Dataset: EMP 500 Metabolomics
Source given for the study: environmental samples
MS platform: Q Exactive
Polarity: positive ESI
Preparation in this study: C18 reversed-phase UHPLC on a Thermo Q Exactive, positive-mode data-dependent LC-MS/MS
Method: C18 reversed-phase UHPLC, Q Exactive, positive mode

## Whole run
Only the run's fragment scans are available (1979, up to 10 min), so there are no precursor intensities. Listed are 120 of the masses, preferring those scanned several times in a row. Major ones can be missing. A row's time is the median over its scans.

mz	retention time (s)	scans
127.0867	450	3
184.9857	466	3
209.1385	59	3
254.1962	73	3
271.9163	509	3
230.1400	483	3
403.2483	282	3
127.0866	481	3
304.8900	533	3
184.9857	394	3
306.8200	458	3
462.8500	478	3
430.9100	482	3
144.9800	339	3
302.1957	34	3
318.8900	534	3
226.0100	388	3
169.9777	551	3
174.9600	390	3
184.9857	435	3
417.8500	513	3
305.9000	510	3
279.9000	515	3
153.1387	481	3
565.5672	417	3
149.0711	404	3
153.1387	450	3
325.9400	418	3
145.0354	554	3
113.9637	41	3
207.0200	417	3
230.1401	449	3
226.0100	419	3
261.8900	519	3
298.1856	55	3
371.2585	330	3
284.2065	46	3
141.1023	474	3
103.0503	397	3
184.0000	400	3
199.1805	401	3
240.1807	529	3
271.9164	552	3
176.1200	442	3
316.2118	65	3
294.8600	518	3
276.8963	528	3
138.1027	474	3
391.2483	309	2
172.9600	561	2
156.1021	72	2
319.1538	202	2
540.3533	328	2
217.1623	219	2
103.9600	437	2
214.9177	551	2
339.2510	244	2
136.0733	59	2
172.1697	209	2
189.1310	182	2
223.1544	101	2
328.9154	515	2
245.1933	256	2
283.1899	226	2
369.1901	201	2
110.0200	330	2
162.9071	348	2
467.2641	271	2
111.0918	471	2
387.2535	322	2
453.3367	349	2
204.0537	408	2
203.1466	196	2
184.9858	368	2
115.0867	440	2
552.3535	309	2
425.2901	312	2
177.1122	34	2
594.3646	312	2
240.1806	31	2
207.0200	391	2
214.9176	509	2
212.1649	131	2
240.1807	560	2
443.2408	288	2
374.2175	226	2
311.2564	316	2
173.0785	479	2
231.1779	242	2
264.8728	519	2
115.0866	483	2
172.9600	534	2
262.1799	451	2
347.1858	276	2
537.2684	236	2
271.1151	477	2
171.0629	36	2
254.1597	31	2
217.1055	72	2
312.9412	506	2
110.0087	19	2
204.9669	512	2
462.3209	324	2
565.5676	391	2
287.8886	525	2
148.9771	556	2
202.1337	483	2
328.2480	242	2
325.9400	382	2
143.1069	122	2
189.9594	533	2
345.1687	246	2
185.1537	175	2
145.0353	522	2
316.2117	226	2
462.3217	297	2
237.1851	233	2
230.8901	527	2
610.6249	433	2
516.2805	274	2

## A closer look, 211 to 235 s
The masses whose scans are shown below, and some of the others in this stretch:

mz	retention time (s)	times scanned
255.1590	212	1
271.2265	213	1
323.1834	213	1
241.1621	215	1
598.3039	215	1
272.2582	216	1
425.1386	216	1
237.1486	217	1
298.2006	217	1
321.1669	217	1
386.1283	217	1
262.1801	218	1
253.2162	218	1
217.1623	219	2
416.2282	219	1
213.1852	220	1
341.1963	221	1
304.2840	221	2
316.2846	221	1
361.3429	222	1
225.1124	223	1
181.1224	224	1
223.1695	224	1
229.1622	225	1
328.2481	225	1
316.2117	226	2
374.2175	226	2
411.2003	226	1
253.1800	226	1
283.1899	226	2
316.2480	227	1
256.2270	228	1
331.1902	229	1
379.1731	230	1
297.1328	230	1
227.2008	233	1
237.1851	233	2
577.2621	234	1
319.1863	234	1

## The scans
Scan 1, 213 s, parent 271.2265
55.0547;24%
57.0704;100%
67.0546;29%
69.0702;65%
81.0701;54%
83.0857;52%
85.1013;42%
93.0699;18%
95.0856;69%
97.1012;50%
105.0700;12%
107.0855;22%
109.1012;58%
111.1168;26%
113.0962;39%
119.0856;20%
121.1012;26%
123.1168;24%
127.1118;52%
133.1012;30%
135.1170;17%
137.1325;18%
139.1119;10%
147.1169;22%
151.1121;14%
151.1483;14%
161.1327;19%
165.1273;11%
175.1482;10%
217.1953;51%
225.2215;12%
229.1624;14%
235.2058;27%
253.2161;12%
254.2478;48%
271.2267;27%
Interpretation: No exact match. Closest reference: 12-Hydroxy lauric acid, O=C(O)CCCCCCCCCCCO ([M+H]+ 217.1798), shifted by +54.0470 (+C4H6). That gives C16H30O3 ([M+H]+). The formula is firmer than the structure.
Fragment ions:
- 55.0547 C4H7+
- 57.0704 C4H9+
- 67.0546 C5H7+
- 69.0702 C5H9+
- 81.0701 C6H9+
- 83.0857 C6H11+
- 85.1013 C6H13+
- 93.0699 C7H9+
- 95.0856 C7H11+
- 97.1012 C7H13+
- 107.0855 C8H11+
- 109.1012 C8H13+
- 111.1168 C8H15+
- 113.0962 C7H13O+
- 121.1012 C9H13+
- 123.1168 C9H15+
- 127.1118 C8H15O+
- 133.1012 C10H13+
- 135.1170 C10H15+
- 137.1325 C10H17+
- 139.1119 C9H15O+
- 147.1169 C11H15+
- 151.1483 C11H19+
- 175.1482 C13H19+
- 217.1953 C16H25+ loss of 3 H2O
- 235.2058 C16H27O+ loss of 2 H2O
- 253.2161 C16H29O2+ loss of H2O
- 271.2267 C16H31O3+ precursor

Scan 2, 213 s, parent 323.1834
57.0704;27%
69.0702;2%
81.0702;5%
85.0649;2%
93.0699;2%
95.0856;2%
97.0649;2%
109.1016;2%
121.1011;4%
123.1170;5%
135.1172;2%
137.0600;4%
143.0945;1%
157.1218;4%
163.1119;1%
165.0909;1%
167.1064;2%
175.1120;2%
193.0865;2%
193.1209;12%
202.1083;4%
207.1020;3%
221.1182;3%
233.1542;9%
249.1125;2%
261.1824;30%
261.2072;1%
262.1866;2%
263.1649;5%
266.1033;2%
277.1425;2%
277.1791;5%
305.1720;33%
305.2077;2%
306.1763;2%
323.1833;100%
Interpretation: Likely formula C16H28O5 ([M+Na]+, ion C16H28NaO5+). Confidence 0.97.
Fragment ions:
- 57.0704 C4H9+
- 69.0702 C5H9+
- 81.0702 C6H9+
- 85.0649 C5H9O+
- 93.0699 C7H9+
- 95.0856 C7H11+
- 97.0649 C6H9O+
- 109.1016 C8H13+
- 121.1011 C9H13+
- 123.1170 C9H15+
- 135.1172 C10H15+
- 137.0600 C8H9O2+
- 157.1218 C9H17O2+
- 163.1119 C11H15O+
- 165.0909 C10H13O2+
- 167.1064 C10H15O2+
- 175.1120 C12H15O+
- 193.1209 C10H18NaO2+
- 221.1182 C13H17O3+
- 233.1542 C15H21O2+
- 261.1824 C15H26NaO2+ loss of CH2O3
- 263.1649 C16H23O3+
- 277.1425 C14H22NaO4+ loss of C2H6O
- 277.1791 C15H26NaO3+ loss of CH2O2
- 305.1720 C16H26NaO4+ loss of H2O
- 323.1833 C16H28NaO5+ precursor

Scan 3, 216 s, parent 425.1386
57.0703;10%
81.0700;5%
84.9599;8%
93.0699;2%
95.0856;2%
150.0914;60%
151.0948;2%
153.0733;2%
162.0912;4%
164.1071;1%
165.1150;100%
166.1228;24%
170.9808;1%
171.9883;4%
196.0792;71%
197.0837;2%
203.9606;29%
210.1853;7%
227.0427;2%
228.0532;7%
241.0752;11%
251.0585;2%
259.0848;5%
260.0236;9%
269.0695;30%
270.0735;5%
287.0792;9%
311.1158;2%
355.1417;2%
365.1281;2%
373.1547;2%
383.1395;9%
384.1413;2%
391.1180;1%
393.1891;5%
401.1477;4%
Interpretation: Low-mass fragments fit 57.0703 C4H9+. Candidate ion formulas, none certain: C19H25N2O7S+ 0.14. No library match.

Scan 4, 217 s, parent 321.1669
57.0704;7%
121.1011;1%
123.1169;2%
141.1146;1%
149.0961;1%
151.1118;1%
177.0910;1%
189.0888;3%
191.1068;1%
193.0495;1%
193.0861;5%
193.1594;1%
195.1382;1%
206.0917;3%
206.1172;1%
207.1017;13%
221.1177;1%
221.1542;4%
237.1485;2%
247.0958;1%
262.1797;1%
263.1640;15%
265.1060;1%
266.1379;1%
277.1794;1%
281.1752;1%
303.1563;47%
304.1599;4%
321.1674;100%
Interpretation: Likely formula C16H26O5 ([M+Na]+, ion C16H26NaO5+). Confidence 0.93.
Fragment ions:
- 57.0704 C4H9+
- 123.1169 C9H15+
- 189.0888 C10H14NaO2+
- 193.0861 C11H13O3+
- 207.1017 C12H15O3+
- 221.1542 C14H21O2+
- 237.1485 C14H21O3+ loss of C2H5NaO2
- 263.1640 C16H23O3+
- 303.1563 C16H24NaO4+ loss of H2O
- 321.1674 C16H26NaO5+ precursor

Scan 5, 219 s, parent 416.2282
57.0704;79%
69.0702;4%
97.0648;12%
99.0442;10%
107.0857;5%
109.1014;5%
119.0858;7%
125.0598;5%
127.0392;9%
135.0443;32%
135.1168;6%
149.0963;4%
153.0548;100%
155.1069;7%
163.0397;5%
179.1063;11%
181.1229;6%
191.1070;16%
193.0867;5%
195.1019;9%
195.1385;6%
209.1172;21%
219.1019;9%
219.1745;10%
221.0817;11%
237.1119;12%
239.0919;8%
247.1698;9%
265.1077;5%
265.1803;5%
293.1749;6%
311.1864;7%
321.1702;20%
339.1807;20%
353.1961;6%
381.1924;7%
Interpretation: Best ion formula, uncertain: C20H34NO8+. Confidence 0.80.
Fragment ions:
- 57.0704 C4H9+
- 69.0702 C5H9+
- 97.0648 C6H9O+
- 99.0442 C5H7O2+
- 107.0857 C8H11+
- 109.1014 C8H13+
- 119.0858 C9H11+
- 125.0598 C7H9O2+
- 127.0392 C6H7O3+
- 135.0443 C8H7O2+
- 135.1168 C10H15+
- 149.0963 C10H13O+
- 153.0548 C8H9O3+
- 155.1069 C9H15O2+
- 163.0397 C9H7O3+
- 179.1063 C11H15O2+
- 181.1229 C11H17O2+
- 191.1070 C12H15O2+
- 193.0867 C11H13O3+
- 195.1019 C11H15O3+
- 195.1385 C12H19O2+
- 209.1172 C12H17O3+
- 219.1019 C13H15O3+
- 219.1745 C15H23O+
- 221.0817 C12H13O4+
- 237.1119 C13H17O4+
- 239.0919 C12H15O5+
- 247.1698 C16H23O2+
- 265.1803 C16H25O3+
- 293.1749 C17H25O4+
- 311.1864 C17H27O5+
- 321.1702 C18H25O5+
- 339.1807 C18H27O6+ loss of C2H7NO2
- 353.1961 C19H29O6+ loss of CH5NO2
- 381.1924 C20H29O7+ loss of H2O + NH3

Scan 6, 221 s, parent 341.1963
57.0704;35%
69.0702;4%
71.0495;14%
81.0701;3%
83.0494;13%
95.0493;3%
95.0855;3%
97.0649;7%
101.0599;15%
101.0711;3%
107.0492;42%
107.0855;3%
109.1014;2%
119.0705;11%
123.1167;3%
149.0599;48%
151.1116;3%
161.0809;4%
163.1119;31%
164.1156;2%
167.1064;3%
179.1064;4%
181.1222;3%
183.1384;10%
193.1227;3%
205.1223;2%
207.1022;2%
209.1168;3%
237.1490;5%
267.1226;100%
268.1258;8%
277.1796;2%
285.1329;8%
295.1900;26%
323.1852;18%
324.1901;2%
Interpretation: The ion is C18H29O6+. Confidence 1.00. Likely class: Benzene and substituted derivatives.
Fragment ions:
- 57.0704 C4H9+
- 69.0702 C5H9+
- 71.0495 C4H7O+
- 83.0494 C5H7O+
- 97.0649 C6H9O+
- 101.0599 C5H9O2+
- 107.0492 C7H7O+
- 119.0705 C5H11O3+
- 149.0599 C9H9O2+
- 161.0809 C7H13O4+
- 163.1119 C11H15O+
- 183.1384 C11H19O2+
- 237.1490 C14H21O3+
- 267.1226 C14H19O5+ loss of C4H10O
- 285.1329 C14H21O6+ loss of C4H8
- 295.1900 C17H27O4+ loss of CH2O2
- 323.1852 C18H27O5+ loss of H2O

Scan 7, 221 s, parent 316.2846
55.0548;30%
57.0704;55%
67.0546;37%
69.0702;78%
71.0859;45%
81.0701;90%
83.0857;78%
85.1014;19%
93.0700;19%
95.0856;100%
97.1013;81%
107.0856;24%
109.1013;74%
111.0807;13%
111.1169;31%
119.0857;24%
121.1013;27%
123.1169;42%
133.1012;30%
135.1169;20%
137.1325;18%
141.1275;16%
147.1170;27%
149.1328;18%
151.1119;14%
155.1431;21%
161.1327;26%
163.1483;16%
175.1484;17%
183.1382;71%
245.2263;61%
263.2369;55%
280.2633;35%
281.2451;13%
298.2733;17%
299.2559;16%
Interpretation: The ion is C18H38NO3+. Confidence 1.00.
Fragment ions:
- 55.0548 C4H7+
- 57.0704 C4H9+
- 67.0546 C5H7+
- 69.0702 C5H9+
- 71.0859 C5H11+
- 81.0701 C6H9+
- 83.0857 C6H11+
- 85.1014 C6H13+
- 93.0700 C7H9+
- 95.0856 C7H11+
- 97.1013 C7H13+
- 107.0856 C8H11+
- 109.1013 C8H13+
- 111.0807 C7H11O+
- 111.1169 C8H15+
- 119.0857 C9H11+
- 121.1013 C9H13+
- 123.1169 C9H15+
- 133.1012 C10H13+
- 135.1169 C10H15+
- 137.1325 C10H17+
- 141.1275 C9H17O+
- 147.1170 C11H15+
- 149.1328 C11H17+
- 151.1119 C10H15O+
- 155.1431 C10H19O+
- 161.1327 C12H17+
- 163.1483 C12H19+
- 245.2263 C18H29+
- 263.2369 C18H31O+ loss of 2 H2O + NH3
- 280.2633 C18H34NO+ loss of 2 H2O
- 298.2733 C18H36NO2+ loss of H2O

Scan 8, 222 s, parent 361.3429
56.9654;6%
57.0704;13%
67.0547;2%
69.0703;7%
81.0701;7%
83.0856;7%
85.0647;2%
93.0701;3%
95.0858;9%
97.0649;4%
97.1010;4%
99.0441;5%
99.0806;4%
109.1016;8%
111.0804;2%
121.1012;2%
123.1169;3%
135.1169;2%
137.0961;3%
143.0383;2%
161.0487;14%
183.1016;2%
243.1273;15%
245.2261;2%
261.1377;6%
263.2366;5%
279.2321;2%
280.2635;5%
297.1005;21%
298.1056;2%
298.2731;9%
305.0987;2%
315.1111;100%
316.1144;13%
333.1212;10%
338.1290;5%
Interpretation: Low-mass fragments fit 109.1016 C8H13+, 95.0858 C7H11+, 83.0856 C6H11+, 81.0701 C6H9+, 69.0703 C5H9+, 57.0704 C4H9+. No formula scored well. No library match.

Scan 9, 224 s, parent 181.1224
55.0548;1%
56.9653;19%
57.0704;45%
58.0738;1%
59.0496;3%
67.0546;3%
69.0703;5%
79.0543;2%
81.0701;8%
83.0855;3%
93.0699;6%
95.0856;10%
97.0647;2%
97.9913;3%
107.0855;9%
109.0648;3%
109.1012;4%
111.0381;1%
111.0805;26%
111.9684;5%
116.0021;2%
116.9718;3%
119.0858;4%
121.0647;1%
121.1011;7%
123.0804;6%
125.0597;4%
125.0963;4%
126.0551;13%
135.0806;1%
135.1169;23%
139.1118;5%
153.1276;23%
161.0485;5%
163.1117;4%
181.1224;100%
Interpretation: Likely formula C11H16O2 ([M+H]+, ion C11H17O2+). Confidence 0.94.
Fragment ions:
- 57.0704 C4H9+
- 59.0496 C3H7O+
- 67.0546 C5H7+
- 69.0703 C5H9+
- 79.0543 C6H7+
- 81.0701 C6H9+
- 83.0855 C6H11+ loss of C5H6O2
- 93.0699 C7H9+ loss of C4H8O2
- 95.0856 C7H11+ loss of C4H6O2
- 97.0647 C6H9O+ loss of C5H8O
- 107.0855 C8H11+ loss of C3H6O2
- 109.0648 C7H9O+ loss of C4H8O
- 109.1012 C8H13+ loss of C3H4O2
- 111.0805 C7H11O+ loss of C4H6O
- 119.0858 C9H11+ loss of C2H6O2
- 121.1011 C9H13+ loss of C2H4O2
- 123.0804 C8H11O+ loss of C3H6O
- 125.0597 C7H9O2+ loss of C4H8
- 125.0963 C8H13O+ loss of C3H4O
- 135.1169 C10H15+ loss of CH2O2
- 139.1118 C9H15O+ loss of C2H2O
- 153.1276 C10H17O+ loss of CO
- 163.1117 C11H15O+ loss of H2O
- 181.1224 C11H17O2+ precursor

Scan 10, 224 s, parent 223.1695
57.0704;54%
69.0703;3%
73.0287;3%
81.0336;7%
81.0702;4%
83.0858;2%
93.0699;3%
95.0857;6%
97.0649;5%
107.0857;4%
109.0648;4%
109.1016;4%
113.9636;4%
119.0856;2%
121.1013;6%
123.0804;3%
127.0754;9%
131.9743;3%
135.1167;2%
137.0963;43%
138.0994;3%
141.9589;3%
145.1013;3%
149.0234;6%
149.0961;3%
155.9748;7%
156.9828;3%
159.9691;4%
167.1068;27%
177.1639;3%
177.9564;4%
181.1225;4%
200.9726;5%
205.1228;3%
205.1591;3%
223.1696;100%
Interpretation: Likely formula C14H22O2 ([M+H]+, ion C14H23O2+). Confidence 0.92.
Fragment ions:
- 57.0704 C4H9+
- 69.0703 C5H9+
- 73.0287 C3H5O2+
- 81.0336 C5H5O+
- 81.0702 C6H9+
- 83.0858 C6H11+
- 93.0699 C7H9+
- 95.0857 C7H11+
- 97.0649 C6H9O+
- 107.0857 C8H11+
- 109.0648 C7H9O+
- 109.1016 C8H13+
- 119.0856 C9H11+
- 121.1013 C9H13+
- 123.0804 C8H11O+
- 127.0754 C7H11O2+ loss of C7H12
- 135.1167 C10H15+ loss of C4H8O2
- 137.0963 C9H13O+ loss of C5H10O
- 145.1013 C11H13+
- 149.0961 C10H13O+ loss of C4H10O
- 167.1068 C10H15O2+ loss of C4H8
- 177.1639 C13H21+ loss of CH2O2
- 181.1225 C11H17O2+ loss of C3H6
- 205.1591 C14H21O+ loss of H2O
- 223.1696 C14H23O2+ precursor

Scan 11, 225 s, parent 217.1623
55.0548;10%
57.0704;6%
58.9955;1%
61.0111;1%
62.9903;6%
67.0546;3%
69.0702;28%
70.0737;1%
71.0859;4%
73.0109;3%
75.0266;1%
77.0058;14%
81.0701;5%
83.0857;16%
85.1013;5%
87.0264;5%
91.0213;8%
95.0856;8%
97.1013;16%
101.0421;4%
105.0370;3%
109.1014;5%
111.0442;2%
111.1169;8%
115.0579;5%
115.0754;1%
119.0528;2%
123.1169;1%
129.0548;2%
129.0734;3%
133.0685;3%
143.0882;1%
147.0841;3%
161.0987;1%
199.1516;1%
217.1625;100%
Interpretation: Likely formula C12H24OS ([M+H]+, ion C12H25OS+). Confidence 0.94.
Fragment ions:
- 55.0548 C4H7+
- 57.0704 C4H9+
- 62.9903 CH3OS+
- 67.0546 C5H7+
- 69.0702 C5H9+
- 71.0859 C5H11+
- 73.0109 C3H5S+
- 77.0058 C2H5OS+
- 81.0701 C6H9+
- 83.0857 C6H11+
- 85.1013 C6H13+
- 87.0264 C4H7S+
- 91.0213 C3H7OS+
- 95.0856 C7H11+
- 97.1013 C7H13+
- 101.0421 C5H9S+
- 105.0370 C4H9OS+
- 109.1014 C8H13+
- 111.1169 C8H15+
- 115.0579 C6H11S+
- 119.0528 C5H11OS+ loss of C7H14
- 123.1169 C9H15+
- 129.0734 C7H13S+ loss of C5H12O
- 133.0685 C6H13OS+ loss of C6H12
- 147.0841 C7H15OS+ loss of C5H10
- 161.0987 C8H17OS+ loss of C4H8
- 217.1625 C12H25OS+ precursor
Candidates for C12H24OS [M+H]+, with the chance of each:
- CCCCCCCCCCCC=S=O (in silico): 10%
- none of these: 90%

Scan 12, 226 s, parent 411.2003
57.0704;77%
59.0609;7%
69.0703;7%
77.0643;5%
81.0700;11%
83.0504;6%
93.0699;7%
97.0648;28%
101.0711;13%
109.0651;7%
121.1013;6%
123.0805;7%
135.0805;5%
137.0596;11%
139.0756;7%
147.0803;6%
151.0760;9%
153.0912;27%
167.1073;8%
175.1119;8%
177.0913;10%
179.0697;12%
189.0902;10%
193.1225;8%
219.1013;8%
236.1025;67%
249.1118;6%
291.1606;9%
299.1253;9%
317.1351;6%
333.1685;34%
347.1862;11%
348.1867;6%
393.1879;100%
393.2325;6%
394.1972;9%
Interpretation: Candidate ion formulas, none certain: C20H26F3N4O2+ 0.69; C19H32NaO8+ 0.14; C20H28N4NaO4+ 0.09. If right, neutral C20H25F3N4O2, [M+H]+. Assuming C20H26F3N4O2+: fragments: 393.1879 C20H24F3N4O+, 348.1867 C19H24F2N3O+, 347.1862 C18H24FN4O2+, 193.1225 C12H17O2+, 177.0913 C11H13O2+, 167.1073 C10H15O2+, 153.0912 C9H13O2+, 151.0760 C9H11O2+, 147.0803 C10H11O+, 139.0756 C8H11O2+, 137.0596 C8H9O2+, 135.0805 C9H11O+, 123.0805 C8H11O+, 101.0711 C4H9N2O+, 97.0648 C6H9O+, 93.0699 C7H9+, 81.0700 C6H9+, 69.0703 C5H9+, 59.0609 C2H7N2+, 57.0704 C4H9+. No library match.

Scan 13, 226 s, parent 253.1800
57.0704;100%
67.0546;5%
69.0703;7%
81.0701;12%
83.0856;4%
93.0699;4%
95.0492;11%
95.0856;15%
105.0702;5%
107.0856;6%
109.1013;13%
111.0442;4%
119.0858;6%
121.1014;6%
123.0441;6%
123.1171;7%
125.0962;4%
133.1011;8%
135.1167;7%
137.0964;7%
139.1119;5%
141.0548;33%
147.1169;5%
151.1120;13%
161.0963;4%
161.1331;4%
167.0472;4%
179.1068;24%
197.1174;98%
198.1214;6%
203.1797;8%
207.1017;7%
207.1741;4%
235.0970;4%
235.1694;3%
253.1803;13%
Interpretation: The ion is C15H25O3+. Confidence 1.00.
Fragment ions:
- 57.0704 C4H9+
- 67.0546 C5H7+
- 69.0703 C5H9+
- 81.0701 C6H9+
- 83.0856 C6H11+
- 95.0492 C6H7O+
- 95.0856 C7H11+
- 105.0702 C8H9+
- 107.0856 C8H11+
- 109.1013 C8H13+
- 111.0442 C6H7O2+
- 119.0858 C9H11+
- 121.1014 C9H13+
- 123.0441 C7H7O2+
- 123.1171 C9H15+
- 133.1011 C10H13+
- 135.1167 C10H15+
- 137.0964 C9H13O+
- 139.1119 C9H15O+
- 141.0548 C7H9O3+
- 147.1169 C11H15+
- 151.1120 C10H15O+
- 179.1068 C11H15O2+ loss of C4H10O
- 197.1174 C11H17O3+ loss of C4H8
- 207.1741 C14H23O+ loss of CH2O2
- 253.1803 C15H25O3+ precursor

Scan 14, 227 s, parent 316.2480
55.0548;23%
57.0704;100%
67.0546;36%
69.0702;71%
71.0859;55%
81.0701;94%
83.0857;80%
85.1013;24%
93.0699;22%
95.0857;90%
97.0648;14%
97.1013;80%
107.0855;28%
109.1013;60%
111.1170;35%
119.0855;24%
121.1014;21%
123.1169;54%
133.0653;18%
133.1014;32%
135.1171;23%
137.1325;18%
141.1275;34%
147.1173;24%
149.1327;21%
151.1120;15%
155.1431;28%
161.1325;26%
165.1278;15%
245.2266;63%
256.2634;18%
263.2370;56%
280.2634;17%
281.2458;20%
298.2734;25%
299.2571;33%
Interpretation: Best ion formula, uncertain: C17H34NO4+. Confidence 0.65.
Fragment ions:
- 55.0548 C4H7+
- 57.0704 C4H9+
- 67.0546 C5H7+
- 69.0702 C5H9+
- 71.0859 C5H11+
- 81.0701 C6H9+
- 83.0857 C6H11+
- 85.1013 C6H13+
- 93.0699 C7H9+
- 95.0857 C7H11+
- 97.0648 C6H9O+
- 97.1013 C7H13+
- 107.0855 C8H11+
- 109.1013 C8H13+
- 111.1170 C8H15+
- 119.0855 C9H11+
- 121.1014 C9H13+
- 123.1169 C9H15+
- 133.0653 C9H9O+
- 133.1014 C10H13+
- 135.1171 C10H15+
- 137.1325 C10H17+
- 141.1275 C9H17O+
- 147.1173 C11H15+
- 149.1327 C11H17+
- 151.1120 C10H15O+
- 155.1431 C10H19O+
- 161.1325 C12H17+
- 165.1278 C11H17O+

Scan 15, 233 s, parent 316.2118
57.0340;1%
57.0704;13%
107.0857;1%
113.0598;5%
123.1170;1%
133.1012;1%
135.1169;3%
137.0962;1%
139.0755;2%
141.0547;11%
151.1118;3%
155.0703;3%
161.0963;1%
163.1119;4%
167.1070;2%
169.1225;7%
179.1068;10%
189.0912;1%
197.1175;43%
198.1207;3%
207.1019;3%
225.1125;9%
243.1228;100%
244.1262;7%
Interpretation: Likely formula C16H26O5 ([M+NH4]+, ion C16H30NO5+). Confidence 0.97.
Fragment ions:
- 57.0704 C4H9+
- 113.0598 C6H9O2+
- 141.0547 C7H9O3+
- 169.1225 C10H17O2+
- 197.1175 C11H17O3+
- 243.1228 C12H19O5+ loss of C4H11N

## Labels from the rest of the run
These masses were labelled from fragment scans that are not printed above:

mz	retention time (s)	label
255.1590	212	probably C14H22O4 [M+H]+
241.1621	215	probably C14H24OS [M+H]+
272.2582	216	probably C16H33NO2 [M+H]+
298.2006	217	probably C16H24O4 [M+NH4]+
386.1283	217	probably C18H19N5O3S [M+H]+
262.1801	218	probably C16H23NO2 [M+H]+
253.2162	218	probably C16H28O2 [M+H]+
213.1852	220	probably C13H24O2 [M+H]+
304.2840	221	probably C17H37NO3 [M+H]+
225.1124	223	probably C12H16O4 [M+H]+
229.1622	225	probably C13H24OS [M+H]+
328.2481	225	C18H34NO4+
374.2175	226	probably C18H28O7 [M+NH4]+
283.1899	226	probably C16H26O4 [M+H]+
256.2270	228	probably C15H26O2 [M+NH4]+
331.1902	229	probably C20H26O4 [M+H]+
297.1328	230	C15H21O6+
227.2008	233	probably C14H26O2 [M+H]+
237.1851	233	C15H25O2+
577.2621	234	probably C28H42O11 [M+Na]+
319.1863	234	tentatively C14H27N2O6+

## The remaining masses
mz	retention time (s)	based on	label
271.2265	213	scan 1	probably C16H30O3 [M+H]+
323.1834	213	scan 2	probably C16H28O5 [M+Na]+
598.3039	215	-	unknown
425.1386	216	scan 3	unknown
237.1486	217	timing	probably [M+H-H2O]+ of the molecule that gives 255.1590 (C14H22O4)
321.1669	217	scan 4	probably C16H26O5 [M+Na]+
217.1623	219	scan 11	probably C12H24OS [M+H]+
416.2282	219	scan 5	tentatively C20H34NO8+
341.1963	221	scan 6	C18H29O6+
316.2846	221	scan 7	C18H38NO3+
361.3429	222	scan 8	unknown
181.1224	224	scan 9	probably C11H16O2 [M+H]+
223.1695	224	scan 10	probably C14H22O2 [M+H]+
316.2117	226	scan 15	probably C16H26O5 [M+NH4]+
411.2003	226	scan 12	unknown
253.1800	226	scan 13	C15H25O3+
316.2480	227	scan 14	tentatively C17H34NO4+
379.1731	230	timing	probably [M+Na]+ of the molecule that gives 374.2175 (C18H28O7)

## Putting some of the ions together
- At 212 s, 2 masses probably come from one molecule, C14H22O4: 255.1590 [M+H]+ and 237.1486 [M+H-H2O]+.
- At 226 s, 2 masses probably come from one molecule, C18H28O7: 374.2175 [M+NH4]+ and 379.1731 [M+Na]+.